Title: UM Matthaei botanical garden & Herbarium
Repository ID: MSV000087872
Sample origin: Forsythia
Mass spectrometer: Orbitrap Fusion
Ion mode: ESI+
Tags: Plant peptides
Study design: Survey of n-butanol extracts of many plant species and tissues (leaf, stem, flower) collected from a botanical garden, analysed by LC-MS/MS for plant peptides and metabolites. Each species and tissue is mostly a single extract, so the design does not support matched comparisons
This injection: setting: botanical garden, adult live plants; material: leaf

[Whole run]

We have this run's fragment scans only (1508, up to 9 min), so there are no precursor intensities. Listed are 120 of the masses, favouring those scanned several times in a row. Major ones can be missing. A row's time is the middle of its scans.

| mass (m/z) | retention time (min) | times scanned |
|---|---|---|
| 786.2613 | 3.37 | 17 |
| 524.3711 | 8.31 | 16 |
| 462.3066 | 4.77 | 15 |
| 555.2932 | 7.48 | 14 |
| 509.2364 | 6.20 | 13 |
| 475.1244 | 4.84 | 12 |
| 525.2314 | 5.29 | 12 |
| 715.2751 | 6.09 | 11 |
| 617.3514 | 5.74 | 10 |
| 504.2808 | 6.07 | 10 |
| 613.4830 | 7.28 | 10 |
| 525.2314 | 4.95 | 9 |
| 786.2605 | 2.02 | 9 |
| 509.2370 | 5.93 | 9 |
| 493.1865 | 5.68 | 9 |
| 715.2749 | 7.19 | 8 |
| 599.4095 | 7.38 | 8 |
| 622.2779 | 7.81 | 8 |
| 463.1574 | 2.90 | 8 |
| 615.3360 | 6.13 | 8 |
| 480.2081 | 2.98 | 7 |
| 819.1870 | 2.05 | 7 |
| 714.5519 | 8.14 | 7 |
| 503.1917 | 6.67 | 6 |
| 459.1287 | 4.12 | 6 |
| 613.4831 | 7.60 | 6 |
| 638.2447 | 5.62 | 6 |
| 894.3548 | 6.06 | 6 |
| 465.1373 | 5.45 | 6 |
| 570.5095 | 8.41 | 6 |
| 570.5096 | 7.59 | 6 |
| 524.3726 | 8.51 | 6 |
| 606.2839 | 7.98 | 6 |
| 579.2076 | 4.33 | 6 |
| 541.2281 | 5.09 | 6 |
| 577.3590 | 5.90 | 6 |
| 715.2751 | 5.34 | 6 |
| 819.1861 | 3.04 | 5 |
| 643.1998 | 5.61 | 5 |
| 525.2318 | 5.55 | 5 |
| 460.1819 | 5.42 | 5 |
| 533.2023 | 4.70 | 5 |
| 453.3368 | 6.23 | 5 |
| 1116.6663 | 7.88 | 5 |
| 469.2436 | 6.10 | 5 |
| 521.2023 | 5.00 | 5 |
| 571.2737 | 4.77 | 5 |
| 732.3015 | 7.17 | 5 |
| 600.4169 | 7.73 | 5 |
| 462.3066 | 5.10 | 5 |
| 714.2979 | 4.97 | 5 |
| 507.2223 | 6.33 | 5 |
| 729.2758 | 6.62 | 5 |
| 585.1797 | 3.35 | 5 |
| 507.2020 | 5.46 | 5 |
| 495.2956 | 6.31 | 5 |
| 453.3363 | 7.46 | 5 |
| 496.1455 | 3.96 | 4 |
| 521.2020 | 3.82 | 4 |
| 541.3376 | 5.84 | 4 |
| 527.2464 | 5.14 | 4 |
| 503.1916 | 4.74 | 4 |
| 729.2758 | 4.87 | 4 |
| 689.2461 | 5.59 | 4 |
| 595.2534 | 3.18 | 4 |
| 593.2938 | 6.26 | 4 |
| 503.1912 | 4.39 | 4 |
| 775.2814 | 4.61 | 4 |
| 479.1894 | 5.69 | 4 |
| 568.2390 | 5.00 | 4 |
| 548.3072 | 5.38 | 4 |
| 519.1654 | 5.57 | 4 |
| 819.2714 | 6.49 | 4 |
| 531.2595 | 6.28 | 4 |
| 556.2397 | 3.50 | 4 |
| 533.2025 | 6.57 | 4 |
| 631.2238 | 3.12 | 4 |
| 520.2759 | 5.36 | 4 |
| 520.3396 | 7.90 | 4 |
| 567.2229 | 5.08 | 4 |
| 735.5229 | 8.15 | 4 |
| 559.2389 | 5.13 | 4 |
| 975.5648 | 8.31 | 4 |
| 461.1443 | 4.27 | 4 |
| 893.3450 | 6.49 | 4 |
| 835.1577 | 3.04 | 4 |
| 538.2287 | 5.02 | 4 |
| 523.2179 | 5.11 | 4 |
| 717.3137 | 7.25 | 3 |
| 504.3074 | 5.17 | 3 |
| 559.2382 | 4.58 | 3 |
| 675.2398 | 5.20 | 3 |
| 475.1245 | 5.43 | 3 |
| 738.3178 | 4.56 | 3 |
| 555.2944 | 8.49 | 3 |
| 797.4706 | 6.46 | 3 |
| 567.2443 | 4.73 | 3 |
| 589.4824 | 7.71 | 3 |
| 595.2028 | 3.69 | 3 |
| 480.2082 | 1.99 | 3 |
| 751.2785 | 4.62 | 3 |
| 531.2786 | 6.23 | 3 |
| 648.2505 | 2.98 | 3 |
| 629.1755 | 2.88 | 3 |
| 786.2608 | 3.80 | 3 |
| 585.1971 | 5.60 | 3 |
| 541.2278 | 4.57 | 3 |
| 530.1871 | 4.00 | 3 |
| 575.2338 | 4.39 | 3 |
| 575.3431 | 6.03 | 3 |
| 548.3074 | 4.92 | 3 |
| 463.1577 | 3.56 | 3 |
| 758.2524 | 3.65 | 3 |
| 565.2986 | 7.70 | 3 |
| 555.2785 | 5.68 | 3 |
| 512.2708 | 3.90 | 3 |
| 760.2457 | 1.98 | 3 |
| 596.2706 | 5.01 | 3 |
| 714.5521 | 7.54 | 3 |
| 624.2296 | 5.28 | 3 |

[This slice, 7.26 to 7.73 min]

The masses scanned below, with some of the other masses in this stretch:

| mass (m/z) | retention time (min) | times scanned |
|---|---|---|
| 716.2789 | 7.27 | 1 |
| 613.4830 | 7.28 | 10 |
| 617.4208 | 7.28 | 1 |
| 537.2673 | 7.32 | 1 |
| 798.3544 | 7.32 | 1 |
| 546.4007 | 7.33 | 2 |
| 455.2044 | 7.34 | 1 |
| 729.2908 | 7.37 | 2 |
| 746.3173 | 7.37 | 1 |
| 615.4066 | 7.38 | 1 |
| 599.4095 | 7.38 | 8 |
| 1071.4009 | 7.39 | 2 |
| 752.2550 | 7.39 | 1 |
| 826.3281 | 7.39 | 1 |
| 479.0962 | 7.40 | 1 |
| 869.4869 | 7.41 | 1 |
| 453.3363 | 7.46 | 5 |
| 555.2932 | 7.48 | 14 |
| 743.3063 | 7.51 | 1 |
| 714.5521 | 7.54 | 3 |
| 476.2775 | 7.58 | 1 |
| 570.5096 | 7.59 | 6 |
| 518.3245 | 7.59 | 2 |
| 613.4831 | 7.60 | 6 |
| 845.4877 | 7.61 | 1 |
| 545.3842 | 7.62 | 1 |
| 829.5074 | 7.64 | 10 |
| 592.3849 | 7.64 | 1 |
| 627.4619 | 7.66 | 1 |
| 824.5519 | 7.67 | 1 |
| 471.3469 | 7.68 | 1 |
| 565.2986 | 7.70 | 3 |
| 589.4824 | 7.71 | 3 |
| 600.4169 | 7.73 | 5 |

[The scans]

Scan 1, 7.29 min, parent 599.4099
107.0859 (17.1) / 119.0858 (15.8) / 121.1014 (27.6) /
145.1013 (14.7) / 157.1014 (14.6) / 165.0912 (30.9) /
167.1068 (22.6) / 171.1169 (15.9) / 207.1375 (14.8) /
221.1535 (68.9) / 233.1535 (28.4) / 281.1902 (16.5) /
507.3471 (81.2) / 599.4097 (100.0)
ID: Composition C40H55O4+; not identified further. Likely class: Prenol lipids.
Assigned peaks: 599.4097 = C40H55O4+ precursor; 507.3471 = C33H47O4+ loss of C7H8; 281.1902 = C20H25O+; 233.1535 = C15H21O2+; 221.1535 = C14H21O2+; 171.1169 = C13H15+; 167.1068 = C10H15O2+; 165.0912 = C10H13O2+; 157.1014 = C12H13+; 145.1013 = C11H13+; 121.1014 = C9H13+; 119.0858 = C9H11+; 107.0859 = C8H11+

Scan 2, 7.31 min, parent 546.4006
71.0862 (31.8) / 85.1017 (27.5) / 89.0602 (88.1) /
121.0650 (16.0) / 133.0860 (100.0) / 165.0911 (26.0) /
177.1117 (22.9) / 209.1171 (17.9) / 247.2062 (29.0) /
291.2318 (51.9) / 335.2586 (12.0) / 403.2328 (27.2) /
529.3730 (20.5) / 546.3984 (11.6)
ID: [M+NH4]+ of C29H52O8; a weak lead is CCCCCCCCCc1ccc(OCCOCCOCCOCCOCCOCCOCCO)cc1 or something close to it. Likely class: Benzene and substituted derivatives.
Possible structures for C29H52O8 [M+NH4]+ (probability): CCCCCCCCCc1ccc(OCCOCCOCCOCCOCCOCCOCCO)cc1 (0.22); CCCCCCC(C)(C)c1ccc(OCCOCCOCCOCCOCCOCCOCCO)cc1 (0.18); none of these (0.60)
Assigned peaks: 546.3984 = C29H56NO8+ precursor; 403.2328 = C20H35O8+; 291.2318 = C19H31O2+; 247.2062 = C17H27O+; 209.1171 = C12H17O3+; 165.0911 = C10H13O2+; 121.0650 = C8H9O+; 85.1017 = C6H13+; 71.0862 = C5H11+

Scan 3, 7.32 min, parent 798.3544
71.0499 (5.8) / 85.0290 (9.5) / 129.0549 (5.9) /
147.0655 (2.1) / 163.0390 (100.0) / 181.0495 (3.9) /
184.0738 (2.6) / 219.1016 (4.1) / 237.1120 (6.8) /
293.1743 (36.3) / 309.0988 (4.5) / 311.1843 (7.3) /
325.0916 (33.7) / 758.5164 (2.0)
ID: Ion C38H56NO17+, likely [M+NH4]+ of C38H52O17; structure open.
Assigned peaks: 325.0916 = C15H17O8+; 309.0988 = C15H17O7+; 237.1120 = C13H17O4+; 219.1016 = C13H15O3+; 163.0390 = C9H7O3+; 129.0549 = C6H9O3+; 85.0290 = C4H5O2+; 71.0499 = C4H7O+

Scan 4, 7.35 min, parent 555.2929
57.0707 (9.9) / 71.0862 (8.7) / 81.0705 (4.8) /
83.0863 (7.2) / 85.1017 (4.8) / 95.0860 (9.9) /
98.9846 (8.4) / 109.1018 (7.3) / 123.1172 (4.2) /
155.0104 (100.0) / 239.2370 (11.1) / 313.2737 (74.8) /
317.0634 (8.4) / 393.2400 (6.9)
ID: Probably LPI 16:0, C25H49O12P, as [M+H-H2O]+.
Assigned peaks: 393.2400 = C19H38O6P+; 317.0634 = C9H18O10P+; 313.2737 = C19H37O3+; 239.2370 = C16H31O+; 155.0104 = C3H8O5P+; 123.1172 = C9H15+; 109.1018 = C8H13+; 98.9846 = H4O4P+; 95.0860 = C7H11+; 85.1017 = C6H13+; 83.0863 = C6H11+; 81.0705 = C6H9+; 71.0862 = C5H11+; 57.0707 = C4H9+

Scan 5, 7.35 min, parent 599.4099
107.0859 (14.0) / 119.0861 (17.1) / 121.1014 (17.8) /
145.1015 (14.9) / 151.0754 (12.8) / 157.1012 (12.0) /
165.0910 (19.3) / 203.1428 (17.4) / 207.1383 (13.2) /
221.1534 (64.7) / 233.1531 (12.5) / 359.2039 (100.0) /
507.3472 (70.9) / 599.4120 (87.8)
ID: Composition C40H55O4+; not identified further. Likely class: Prenol lipids.
Assigned peaks: 599.4120 = C40H55O4+ precursor; 507.3472 = C33H47O4+ loss of C7H8; 221.1534 = C14H21O2+; 207.1383 = C13H19O2+; 203.1428 = C14H19O+; 165.0910 = C10H13O2+; 157.1012 = C12H13+; 151.0754 = C9H11O2+; 145.1015 = C11H13+; 121.1014 = C9H13+; 119.0861 = C9H11+; 107.0859 = C8H11+

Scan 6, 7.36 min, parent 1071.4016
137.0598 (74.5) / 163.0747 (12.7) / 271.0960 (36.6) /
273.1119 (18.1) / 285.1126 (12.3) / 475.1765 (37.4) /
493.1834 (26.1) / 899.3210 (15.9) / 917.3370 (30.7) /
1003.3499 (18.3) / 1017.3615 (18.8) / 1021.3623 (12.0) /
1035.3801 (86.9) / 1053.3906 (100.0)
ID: Precursor loses H2O to 1053.3906, 2 H2O to 1035.3801. No confident formula. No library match.

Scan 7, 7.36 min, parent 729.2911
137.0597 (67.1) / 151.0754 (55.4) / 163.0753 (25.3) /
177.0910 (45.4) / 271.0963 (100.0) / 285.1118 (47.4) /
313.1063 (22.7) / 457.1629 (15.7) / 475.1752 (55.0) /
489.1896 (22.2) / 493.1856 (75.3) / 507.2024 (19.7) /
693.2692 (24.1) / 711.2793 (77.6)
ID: Composition C41H45O12+; not identified further.
Assigned peaks: 693.2692 = C41H41O10+ loss of 2 H2O; 507.2024 = C29H31O8+; 493.1856 = C28H29O8+; 475.1752 = C28H27O7+; 271.0963 = C16H15O4+; 177.0910 = C11H13O2+; 163.0753 = C10H11O2+; 151.0754 = C9H11O2+; 137.0597 = C8H9O2+

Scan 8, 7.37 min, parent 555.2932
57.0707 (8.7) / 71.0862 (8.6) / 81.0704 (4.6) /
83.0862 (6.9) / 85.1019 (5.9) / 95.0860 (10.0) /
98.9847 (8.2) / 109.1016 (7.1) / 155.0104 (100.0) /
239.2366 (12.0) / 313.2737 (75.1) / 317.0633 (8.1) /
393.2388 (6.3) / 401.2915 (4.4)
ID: Probably LPI 16:0, C25H49O12P, as [M+H-H2O]+.
Assigned peaks: 401.2915 = C22H41O6+; 317.0633 = C9H18O10P+; 313.2737 = C19H37O3+; 155.0104 = C3H8O5P+; 109.1016 = C8H13+; 98.9847 = H4O4P+; 95.0860 = C7H11+; 85.1019 = C6H13+; 83.0862 = C6H11+; 81.0704 = C6H9+; 71.0862 = C5H11+; 57.0707 = C4H9+

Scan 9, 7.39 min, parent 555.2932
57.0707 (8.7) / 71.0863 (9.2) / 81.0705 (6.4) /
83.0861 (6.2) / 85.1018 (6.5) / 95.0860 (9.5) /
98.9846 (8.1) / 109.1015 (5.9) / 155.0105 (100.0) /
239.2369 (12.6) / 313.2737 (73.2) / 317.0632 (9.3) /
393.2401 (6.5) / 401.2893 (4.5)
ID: Probably LPI 16:0, C25H49O12P, as [M+H-H2O]+.
Assigned peaks: 393.2401 = C19H38O6P+; 317.0632 = C9H18O10P+; 313.2737 = C19H37O3+; 239.2369 = C16H31O+; 155.0105 = C3H8O5P+; 109.1015 = C8H13+; 98.9846 = H4O4P+; 95.0860 = C7H11+; 85.1018 = C6H13+; 83.0861 = C6H11+; 81.0705 = C6H9+; 71.0863 = C5H11+; 57.0707 = C4H9+

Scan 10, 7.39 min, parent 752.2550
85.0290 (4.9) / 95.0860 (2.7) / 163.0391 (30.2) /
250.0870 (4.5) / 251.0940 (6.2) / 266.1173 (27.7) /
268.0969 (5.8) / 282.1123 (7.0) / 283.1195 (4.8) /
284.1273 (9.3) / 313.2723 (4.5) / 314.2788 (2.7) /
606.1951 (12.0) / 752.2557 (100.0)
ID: Small ions: 95.0860 C7H11+, 85.0290 C4H5O2+. No confident formula. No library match.

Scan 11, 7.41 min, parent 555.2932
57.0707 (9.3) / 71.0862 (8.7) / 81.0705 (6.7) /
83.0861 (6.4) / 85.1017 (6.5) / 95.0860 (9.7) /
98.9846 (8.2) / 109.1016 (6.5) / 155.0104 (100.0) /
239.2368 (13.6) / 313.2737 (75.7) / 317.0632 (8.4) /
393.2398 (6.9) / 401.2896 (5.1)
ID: Probably LPI 16:0, C25H49O12P, as [M+H-H2O]+.
Assigned peaks: 401.2896 = C22H41O6+; 393.2398 = C19H38O6P+; 317.0632 = C9H18O10P+; 313.2737 = C19H37O3+; 239.2368 = C16H31O+; 155.0104 = C3H8O5P+; 109.1016 = C8H13+; 98.9846 = H4O4P+; 95.0860 = C7H11+; 85.1017 = C6H13+; 83.0861 = C6H11+; 81.0705 = C6H9+; 71.0862 = C5H11+; 57.0707 = C4H9+

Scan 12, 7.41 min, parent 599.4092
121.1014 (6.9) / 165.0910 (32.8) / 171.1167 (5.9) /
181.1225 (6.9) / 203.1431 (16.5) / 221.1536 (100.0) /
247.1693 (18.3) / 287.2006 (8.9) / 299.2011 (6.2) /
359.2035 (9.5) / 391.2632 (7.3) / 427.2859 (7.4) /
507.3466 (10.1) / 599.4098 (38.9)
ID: Best ion formula, uncertain: C40H55O4+.
Assigned peaks: 599.4098 = C40H55O4+ precursor; 507.3466 = C33H47O4+ loss of C7H8; 427.2859 = C27H39O4+; 391.2632 = C27H35O2+; 299.2011 = C20H27O2+; 287.2006 = C19H27O2+; 247.1693 = C16H23O2+; 221.1536 = C14H21O2+; 203.1431 = C14H19O+; 181.1225 = C11H17O2+; 171.1167 = C13H15+; 165.0910 = C10H13O2+; 121.1014 = C9H13+

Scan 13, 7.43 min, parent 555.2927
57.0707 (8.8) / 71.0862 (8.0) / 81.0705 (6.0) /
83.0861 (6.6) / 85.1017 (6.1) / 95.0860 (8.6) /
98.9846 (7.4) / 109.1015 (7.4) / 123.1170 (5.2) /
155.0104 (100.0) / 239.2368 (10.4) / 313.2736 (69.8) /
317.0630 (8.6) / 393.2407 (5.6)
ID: Probably LPI 16:0, C25H49O12P, as [M+H-H2O]+.
Assigned peaks: 393.2407 = C19H38O6P+; 317.0630 = C9H18O10P+; 313.2736 = C19H37O3+; 239.2368 = C16H31O+; 155.0104 = C3H8O5P+; 123.1170 = C9H15+; 109.1015 = C8H13+; 98.9846 = H4O4P+; 95.0860 = C7H11+; 85.1017 = C6H13+; 83.0861 = C6H11+; 81.0705 = C6H9+; 71.0862 = C5H11+; 57.0707 = C4H9+

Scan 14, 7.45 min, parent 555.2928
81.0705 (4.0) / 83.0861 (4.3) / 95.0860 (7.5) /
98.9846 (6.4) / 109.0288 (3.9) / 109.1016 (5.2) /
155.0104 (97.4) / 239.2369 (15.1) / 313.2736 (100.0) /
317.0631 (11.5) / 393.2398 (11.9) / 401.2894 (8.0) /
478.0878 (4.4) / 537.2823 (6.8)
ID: Probably LPI 16:0, C25H49O12P, as [M+H-H2O]+.
Assigned peaks: 537.2823 = C25H46O10P+ loss of H2O; 401.2894 = C22H41O6+; 393.2398 = C19H38O6P+; 317.0631 = C9H18O10P+; 313.2736 = C19H37O3+; 239.2369 = C16H31O+; 155.0104 = C3H8O5P+; 109.1016 = C8H13+; 98.9846 = H4O4P+; 95.0860 = C7H11+; 83.0861 = C6H11+

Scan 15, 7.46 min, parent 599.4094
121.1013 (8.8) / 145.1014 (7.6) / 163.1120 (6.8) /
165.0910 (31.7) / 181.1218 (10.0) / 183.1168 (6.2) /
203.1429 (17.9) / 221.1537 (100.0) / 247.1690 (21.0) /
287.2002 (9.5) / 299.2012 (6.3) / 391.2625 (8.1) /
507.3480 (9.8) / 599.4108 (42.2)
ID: Best ion formula, uncertain: C40H55O4+.
Assigned peaks: 599.4108 = C40H55O4+ precursor; 507.3480 = C33H47O4+ loss of C7H8; 299.2012 = C20H27O2+; 221.1537 = C14H21O2+; 203.1429 = C14H19O+; 183.1168 = C14H15+; 165.0910 = C10H13O2+; 163.1120 = C11H15O+; 145.1014 = C11H13+; 121.1013 = C9H13+

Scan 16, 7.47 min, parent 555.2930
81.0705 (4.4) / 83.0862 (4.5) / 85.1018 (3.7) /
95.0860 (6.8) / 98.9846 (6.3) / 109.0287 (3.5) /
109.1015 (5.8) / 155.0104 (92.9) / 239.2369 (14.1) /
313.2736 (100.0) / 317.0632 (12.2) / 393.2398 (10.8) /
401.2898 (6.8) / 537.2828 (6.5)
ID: Probably LPI 16:0, C25H49O12P, as [M+H-H2O]+.
Assigned peaks: 537.2828 = C25H46O10P+ loss of H2O; 401.2898 = C22H41O6+; 393.2398 = C19H38O6P+; 317.0632 = C9H18O10P+; 313.2736 = C19H37O3+; 239.2369 = C16H31O+; 155.0104 = C3H8O5P+; 109.1015 = C8H13+; 98.9846 = H4O4P+; 95.0860 = C7H11+; 83.0862 = C6H11+; 81.0705 = C6H9+

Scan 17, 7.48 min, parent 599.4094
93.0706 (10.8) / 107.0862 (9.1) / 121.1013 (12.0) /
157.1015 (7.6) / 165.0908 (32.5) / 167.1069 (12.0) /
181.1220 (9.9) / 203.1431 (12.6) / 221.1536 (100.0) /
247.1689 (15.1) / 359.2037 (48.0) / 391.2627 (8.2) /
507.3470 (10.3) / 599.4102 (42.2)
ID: Best ion formula, uncertain: C40H55O4+. Likely class: Prenol lipids.
Assigned peaks: 599.4102 = C40H55O4+ precursor; 507.3470 = C33H47O4+ loss of C7H8; 221.1536 = C14H21O2+; 203.1431 = C14H19O+; 181.1220 = C11H17O2+; 167.1069 = C10H15O2+; 165.0908 = C10H13O2+; 157.1015 = C12H13+; 121.1013 = C9H13+; 107.0862 = C8H11+; 93.0706 = C7H9+

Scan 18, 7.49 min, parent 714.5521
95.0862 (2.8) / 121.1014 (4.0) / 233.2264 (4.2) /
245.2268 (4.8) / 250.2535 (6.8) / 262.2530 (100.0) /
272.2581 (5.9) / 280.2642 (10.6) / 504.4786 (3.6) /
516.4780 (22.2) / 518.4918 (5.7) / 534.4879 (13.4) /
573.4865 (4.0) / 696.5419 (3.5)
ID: A weak lead: HexCer 34:2;O3, C40H75NO9, [M+H]+.
Assigned peaks: 534.4879 = C34H64NO3+; 516.4780 = C34H62NO2+; 280.2642 = C18H34NO+; 262.2530 = C18H32N+; 250.2535 = C17H32N+; 245.2268 = C18H29+; 233.2264 = C17H29+; 121.1014 = C9H13+

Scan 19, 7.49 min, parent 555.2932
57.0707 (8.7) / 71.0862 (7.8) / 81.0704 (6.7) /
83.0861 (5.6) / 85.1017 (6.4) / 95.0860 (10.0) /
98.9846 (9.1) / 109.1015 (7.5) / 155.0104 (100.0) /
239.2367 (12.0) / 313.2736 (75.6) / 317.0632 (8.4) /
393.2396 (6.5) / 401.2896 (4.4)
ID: Probably LPI 16:0, C25H49O12P, as [M+H-H2O]+.
Assigned peaks: 401.2896 = C22H41O6+; 317.0632 = C9H18O10P+; 313.2736 = C19H37O3+; 239.2367 = C16H31O+; 155.0104 = C3H8O5P+; 109.1015 = C8H13+; 98.9846 = H4O4P+; 95.0860 = C7H11+; 85.1017 = C6H13+; 83.0861 = C6H11+; 81.0704 = C6H9+; 71.0862 = C5H11+; 57.0707 = C4H9+

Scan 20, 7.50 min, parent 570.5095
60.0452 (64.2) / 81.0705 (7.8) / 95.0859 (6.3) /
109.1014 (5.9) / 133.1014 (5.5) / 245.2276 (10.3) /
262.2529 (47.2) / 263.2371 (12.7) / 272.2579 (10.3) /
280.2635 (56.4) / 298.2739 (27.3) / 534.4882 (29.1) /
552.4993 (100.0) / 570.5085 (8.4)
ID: Ion C34H68NO5+, likely [M+H]+ of C34H67NO5; structure open.
Assigned peaks: 570.5085 = C34H68NO5+ precursor; 552.4993 = C34H66NO4+ loss of H2O; 534.4882 = C34H64NO3+ loss of 2 H2O; 298.2739 = C18H36NO2+; 280.2635 = C18H34NO+; 263.2371 = C18H31O+; 262.2529 = C18H32N+; 245.2276 = C18H29+; 133.1014 = C10H13+; 109.1014 = C8H13+; 95.0859 = C7H11+; 81.0705 = C6H9+; 60.0452 = C2H6NO+

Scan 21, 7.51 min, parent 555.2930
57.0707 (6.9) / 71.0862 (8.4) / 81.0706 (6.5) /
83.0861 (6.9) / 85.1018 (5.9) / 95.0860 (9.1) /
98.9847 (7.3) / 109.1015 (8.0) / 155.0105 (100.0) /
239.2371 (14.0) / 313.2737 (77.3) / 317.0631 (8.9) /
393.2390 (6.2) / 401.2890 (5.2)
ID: Probably LPI 16:0, C25H49O12P, as [M+H-H2O]+.
Assigned peaks: 317.0631 = C9H18O10P+; 313.2737 = C19H37O3+; 239.2371 = C16H31O+; 155.0105 = C3H8O5P+; 109.1015 = C8H13+; 98.9847 = H4O4P+; 95.0860 = C7H11+; 85.1018 = C6H13+; 83.0861 = C6H11+; 81.0706 = C6H9+; 71.0862 = C5H11+; 57.0707 = C4H9+

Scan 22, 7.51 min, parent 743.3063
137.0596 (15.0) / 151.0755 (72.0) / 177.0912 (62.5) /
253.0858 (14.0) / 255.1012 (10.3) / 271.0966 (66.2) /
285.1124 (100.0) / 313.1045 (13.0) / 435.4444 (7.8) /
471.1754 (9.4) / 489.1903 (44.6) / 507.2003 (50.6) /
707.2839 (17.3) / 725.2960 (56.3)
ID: [M+H]+ of C42H46O12; a weak lead is diarctigenin, COc1ccc(CC2COC(=O)C2Cc2cc(OC)c(O)c(-c3cc(CC4C(=O)OCC4Cc4ccc(OC)c(OC)c4)cc(OC)c3O)c2)cc1OC or something close to it.
Possible structures for C42H46O12 [M+H]+ (probability): diarctigenin, COc1ccc(CC2COC(=O)C2Cc2cc(OC)c(O)c(-c3cc(CC4C(=O)OCC4Cc4ccc(OC)c(OC)c4)cc(OC)c3O)c2)cc1OC (0.43); none of these (0.57)
Assigned peaks: 725.2960 = C42H45O11+ loss of H2O; 489.1903 = C29H29O7+; 285.1124 = C17H17O4+; 271.0966 = C16H15O4+; 253.0858 = C16H13O3+; 177.0912 = C11H13O2+; 151.0755 = C9H11O2+; 137.0596 = C8H9O2+

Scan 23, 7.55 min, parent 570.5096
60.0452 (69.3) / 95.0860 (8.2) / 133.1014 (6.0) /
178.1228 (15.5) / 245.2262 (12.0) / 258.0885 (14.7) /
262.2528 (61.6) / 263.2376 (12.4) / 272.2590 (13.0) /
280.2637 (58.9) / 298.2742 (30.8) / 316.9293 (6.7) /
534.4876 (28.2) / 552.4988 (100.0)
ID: Ion C34H68NO5+, likely [M+H]+ of C34H67NO5; structure open.
Assigned peaks: 552.4988 = C34H66NO4+ loss of H2O; 534.4876 = C34H64NO3+ loss of 2 H2O; 298.2742 = C18H36NO2+; 280.2637 = C18H34NO+; 272.2590 = C16H34NO2+; 263.2376 = C18H31O+; 262.2528 = C18H32N+; 245.2262 = C18H29+; 178.1228 = C11H16NO+; 133.1014 = C10H13+; 95.0860 = C7H11+; 60.0452 = C2H6NO+

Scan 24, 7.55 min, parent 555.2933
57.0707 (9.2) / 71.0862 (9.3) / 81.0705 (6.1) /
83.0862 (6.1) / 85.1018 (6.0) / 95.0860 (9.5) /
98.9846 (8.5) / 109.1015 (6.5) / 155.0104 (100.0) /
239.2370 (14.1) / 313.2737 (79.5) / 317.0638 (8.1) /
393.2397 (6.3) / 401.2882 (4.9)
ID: Probably LPI 16:0, C25H49O12P, as [M+H-H2O]+.
Assigned peaks: 393.2397 = C19H38O6P+; 317.0638 = C9H18O10P+; 313.2737 = C19H37O3+; 239.2370 = C16H31O+; 155.0104 = C3H8O5P+; 109.1015 = C8H13+; 98.9846 = H4O4P+; 95.0860 = C7H11+; 85.1018 = C6H13+; 83.0862 = C6H11+; 81.0705 = C6H9+; 71.0862 = C5H11+; 57.0707 = C4H9+

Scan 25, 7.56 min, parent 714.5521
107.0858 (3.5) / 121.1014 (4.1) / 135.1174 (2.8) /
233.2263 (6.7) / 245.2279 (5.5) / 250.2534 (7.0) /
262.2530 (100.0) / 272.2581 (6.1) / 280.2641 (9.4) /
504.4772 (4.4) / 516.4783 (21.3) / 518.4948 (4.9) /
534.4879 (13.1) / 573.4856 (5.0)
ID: A weak lead: HexCer 34:2;O3, C40H75NO9, [M+H]+.
Assigned peaks: 534.4879 = C34H64NO3+; 518.4948 = C34H64NO2+; 516.4783 = C34H62NO2+; 504.4772 = C33H62NO2+; 280.2641 = C18H34NO+; 262.2530 = C18H32N+; 250.2534 = C17H32N+; 245.2279 = C18H29+; 233.2263 = C17H29+; 121.1014 = C9H13+

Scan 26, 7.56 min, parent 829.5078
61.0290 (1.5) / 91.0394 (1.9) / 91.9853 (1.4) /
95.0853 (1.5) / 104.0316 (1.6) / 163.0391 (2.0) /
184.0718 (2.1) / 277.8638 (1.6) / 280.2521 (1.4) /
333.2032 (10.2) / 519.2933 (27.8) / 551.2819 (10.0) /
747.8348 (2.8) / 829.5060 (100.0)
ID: Small ions: 95.0853 C7H11+, 91.0394 C3H7O3+, 61.0290 C2H5O2+. No confident formula. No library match.

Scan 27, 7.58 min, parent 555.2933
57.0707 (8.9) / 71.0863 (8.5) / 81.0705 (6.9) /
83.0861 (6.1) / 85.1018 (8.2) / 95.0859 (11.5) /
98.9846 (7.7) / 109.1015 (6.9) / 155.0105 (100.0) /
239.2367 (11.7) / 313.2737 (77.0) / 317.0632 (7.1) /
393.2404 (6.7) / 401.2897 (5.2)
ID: Probably LPI 16:0, C25H49O12P, as [M+H-H2O]+.
Assigned peaks: 401.2897 = C22H41O6+; 393.2404 = C19H38O6P+; 317.0632 = C9H18O10P+; 313.2737 = C19H37O3+; 239.2367 = C16H31O+; 155.0105 = C3H8O5P+; 109.1015 = C8H13+; 98.9846 = H4O4P+; 95.0859 = C7H11+; 85.1018 = C6H13+; 83.0861 = C6H11+; 81.0705 = C6H9+; 71.0863 = C5H11+; 57.0707 = C4H9+

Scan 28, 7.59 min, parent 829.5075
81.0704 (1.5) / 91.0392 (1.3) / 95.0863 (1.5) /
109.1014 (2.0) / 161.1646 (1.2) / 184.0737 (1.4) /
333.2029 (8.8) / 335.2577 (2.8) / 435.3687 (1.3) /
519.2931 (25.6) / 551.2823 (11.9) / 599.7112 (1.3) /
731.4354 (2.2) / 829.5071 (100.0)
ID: Small ions: 109.1014 C8H13+, 95.0863 C7H11+, 81.0704 C6H9+. No confident formula. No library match.

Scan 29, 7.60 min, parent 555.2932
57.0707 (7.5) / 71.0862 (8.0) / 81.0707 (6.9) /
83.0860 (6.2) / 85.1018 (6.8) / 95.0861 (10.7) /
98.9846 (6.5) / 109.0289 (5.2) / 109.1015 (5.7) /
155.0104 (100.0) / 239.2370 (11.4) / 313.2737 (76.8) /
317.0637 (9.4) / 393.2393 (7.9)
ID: Probably LPI 16:0, C25H49O12P, as [M+H-H2O]+.
Assigned peaks: 317.0637 = C9H18O10P+; 313.2737 = C19H37O3+; 239.2370 = C16H31O+; 155.0104 = C3H8O5P+; 109.1015 = C8H13+; 109.0289 = C6H5O2+; 98.9846 = H4O4P+; 95.0861 = C7H11+; 85.1018 = C6H13+; 83.0860 = C6H11+; 81.0707 = C6H9+; 71.0862 = C5H11+; 57.0707 = C4H9+

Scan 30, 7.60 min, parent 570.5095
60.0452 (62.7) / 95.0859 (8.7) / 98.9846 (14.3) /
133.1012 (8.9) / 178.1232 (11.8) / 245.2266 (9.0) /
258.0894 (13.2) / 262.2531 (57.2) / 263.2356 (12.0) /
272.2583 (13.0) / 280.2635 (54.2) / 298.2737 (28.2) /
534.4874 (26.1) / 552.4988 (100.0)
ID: Ion C34H68NO5+, likely [M+H]+ of C34H67NO5; structure open.
Assigned peaks: 552.4988 = C34H66NO4+ loss of H2O; 280.2635 = C18H34NO+; 272.2583 = C16H34NO2+; 262.2531 = C18H32N+; 245.2266 = C18H29+; 178.1232 = C11H16NO+; 133.1012 = C10H13+; 95.0859 = C7H11+; 60.0452 = C2H6NO+

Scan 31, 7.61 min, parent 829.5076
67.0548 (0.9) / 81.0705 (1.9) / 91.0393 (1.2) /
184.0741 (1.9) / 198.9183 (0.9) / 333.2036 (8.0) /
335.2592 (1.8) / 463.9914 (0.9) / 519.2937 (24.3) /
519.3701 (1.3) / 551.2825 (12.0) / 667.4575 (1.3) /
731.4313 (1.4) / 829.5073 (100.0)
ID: Small ions: 91.0393 C3H7O3+, 81.0705 C6H9+. No confident formula. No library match.

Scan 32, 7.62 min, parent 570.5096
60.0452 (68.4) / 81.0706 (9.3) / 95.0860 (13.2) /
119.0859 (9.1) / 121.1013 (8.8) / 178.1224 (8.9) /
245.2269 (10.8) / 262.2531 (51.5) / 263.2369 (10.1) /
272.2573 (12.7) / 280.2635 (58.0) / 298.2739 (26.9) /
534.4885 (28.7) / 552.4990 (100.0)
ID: Ion C34H68NO5+, likely [M+H]+ of C34H67NO5; structure open.
Assigned peaks: 552.4990 = C34H66NO4+ loss of H2O; 534.4885 = C34H64NO3+ loss of 2 H2O; 298.2739 = C18H36NO2+; 280.2635 = C18H34NO+; 263.2369 = C18H31O+; 262.2531 = C18H32N+; 245.2269 = C18H29+; 178.1224 = C11H16NO+; 121.1013 = C9H13+; 119.0859 = C9H11+; 95.0860 = C7H11+; 81.0706 = C6H9+; 60.0452 = C2H6NO+

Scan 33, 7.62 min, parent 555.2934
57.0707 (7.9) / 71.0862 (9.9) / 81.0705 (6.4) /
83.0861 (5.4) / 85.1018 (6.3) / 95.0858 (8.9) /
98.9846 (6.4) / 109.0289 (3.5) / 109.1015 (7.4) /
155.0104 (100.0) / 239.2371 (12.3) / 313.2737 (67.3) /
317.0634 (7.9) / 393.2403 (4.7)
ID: Probably LPI 16:0, C25H49O12P, as [M+H-H2O]+.
Assigned peaks: 393.2403 = C19H38O6P+; 317.0634 = C9H18O10P+; 313.2737 = C19H37O3+; 239.2371 = C16H31O+; 155.0104 = C3H8O5P+; 109.1015 = C8H13+; 98.9846 = H4O4P+; 95.0858 = C7H11+; 85.1018 = C6H13+; 83.0861 = C6H11+; 81.0705 = C6H9+; 71.0862 = C5H11+; 57.0707 = C4H9+

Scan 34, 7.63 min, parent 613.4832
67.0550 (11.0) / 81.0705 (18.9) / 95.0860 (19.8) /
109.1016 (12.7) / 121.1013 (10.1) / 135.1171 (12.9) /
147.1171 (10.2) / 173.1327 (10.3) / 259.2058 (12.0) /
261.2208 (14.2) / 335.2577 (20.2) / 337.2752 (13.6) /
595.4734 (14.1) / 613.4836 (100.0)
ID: Composition C39H65O5+; not identified further. Likely class: Glycerolipids.
Assigned peaks: 613.4836 = C39H65O5+ precursor; 595.4734 = C39H63O4+ loss of H2O; 337.2752 = C21H37O3+; 259.2058 = C18H27O+; 173.1327 = C13H17+; 147.1171 = C11H15+; 135.1171 = C10H15+; 121.1013 = C9H13+; 109.1016 = C8H13+; 95.0860 = C7H11+; 81.0705 = C6H9+; 67.0550 = C5H7+

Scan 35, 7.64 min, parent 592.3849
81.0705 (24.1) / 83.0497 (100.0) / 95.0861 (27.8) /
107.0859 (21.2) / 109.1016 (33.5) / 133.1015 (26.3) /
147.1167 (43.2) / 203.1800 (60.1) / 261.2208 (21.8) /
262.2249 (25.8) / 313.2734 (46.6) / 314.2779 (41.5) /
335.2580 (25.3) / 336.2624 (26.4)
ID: Ion C33H54NO8+, likely [M+NH4]+ of C33H50O8; structure open.
Assigned peaks: 335.2580 = C21H35O3+; 313.2734 = C19H37O3+; 203.1800 = C15H23+; 147.1167 = C11H15+; 133.1015 = C10H13+; 109.1016 = C8H13+; 107.0859 = C8H11+; 95.0861 = C7H11+; 83.0497 = C5H7O+; 81.0705 = C6H9+

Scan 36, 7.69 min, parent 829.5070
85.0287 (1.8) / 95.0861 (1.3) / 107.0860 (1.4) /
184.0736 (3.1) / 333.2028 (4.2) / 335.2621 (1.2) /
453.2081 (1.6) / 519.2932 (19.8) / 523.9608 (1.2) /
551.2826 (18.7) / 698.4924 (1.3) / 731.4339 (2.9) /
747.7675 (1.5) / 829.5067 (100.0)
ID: Small ions: 107.0860 C8H11+, 95.0861 C7H11+, 85.0287 C4H5O2+. No confident formula. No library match.

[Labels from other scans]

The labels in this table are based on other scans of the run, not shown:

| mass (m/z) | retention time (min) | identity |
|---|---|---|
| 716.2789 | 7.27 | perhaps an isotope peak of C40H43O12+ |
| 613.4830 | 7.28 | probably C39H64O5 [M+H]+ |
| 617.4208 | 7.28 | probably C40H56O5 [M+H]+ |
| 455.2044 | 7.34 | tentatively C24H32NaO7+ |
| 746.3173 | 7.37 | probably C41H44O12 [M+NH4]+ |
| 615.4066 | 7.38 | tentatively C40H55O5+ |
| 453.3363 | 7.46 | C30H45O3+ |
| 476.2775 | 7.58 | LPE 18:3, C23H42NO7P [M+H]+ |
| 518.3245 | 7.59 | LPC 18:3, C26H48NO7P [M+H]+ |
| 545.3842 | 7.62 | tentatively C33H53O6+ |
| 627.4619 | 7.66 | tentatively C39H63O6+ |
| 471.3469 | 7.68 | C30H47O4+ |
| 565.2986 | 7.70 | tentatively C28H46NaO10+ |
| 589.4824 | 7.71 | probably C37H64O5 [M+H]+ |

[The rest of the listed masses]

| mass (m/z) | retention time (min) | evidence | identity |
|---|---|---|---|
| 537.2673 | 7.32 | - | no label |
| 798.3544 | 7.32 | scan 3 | probably C38H52O17 [M+NH4]+ |
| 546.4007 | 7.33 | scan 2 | tentatively CCCCCCCCCc1ccc(OCCOCCOCCOCCOCCOCCOCCO)cc1 or an isomer, C29H52O8 [M+NH4]+, usually a lab contaminant |
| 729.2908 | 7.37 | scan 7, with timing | probably [M+H]+ of the molecule that gives 746.3173 (C41H44O12) |
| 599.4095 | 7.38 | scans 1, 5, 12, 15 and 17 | C40H55O4+ |
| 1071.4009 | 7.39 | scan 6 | no label |
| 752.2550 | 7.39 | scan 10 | no label |
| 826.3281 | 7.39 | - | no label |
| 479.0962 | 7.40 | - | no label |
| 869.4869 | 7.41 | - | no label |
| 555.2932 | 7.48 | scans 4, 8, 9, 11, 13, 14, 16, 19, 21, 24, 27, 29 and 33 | likely LPI 16:0, C25H49O12P [M+H-H2O]+ |
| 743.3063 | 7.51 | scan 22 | tentatively diarctigenin or an isomer, C42H46O12 [M+H]+ |
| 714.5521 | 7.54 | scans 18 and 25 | tentatively HexCer 34:2;O3, C40H75NO9 [M+H]+ |
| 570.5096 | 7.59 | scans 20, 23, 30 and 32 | probably C34H67NO5 [M+H]+ |
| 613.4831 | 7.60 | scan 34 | C39H65O5+ |
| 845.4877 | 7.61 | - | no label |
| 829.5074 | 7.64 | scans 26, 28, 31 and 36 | no label |
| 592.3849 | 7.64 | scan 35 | probably C33H50O8 [M+NH4]+ |
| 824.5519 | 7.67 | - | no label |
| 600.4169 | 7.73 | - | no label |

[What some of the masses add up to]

- At 7.37 min, 2 masses probably come from one molecule, C41H44O12: 746.3173 [M+NH4]+ and 729.2908 [M+H]+.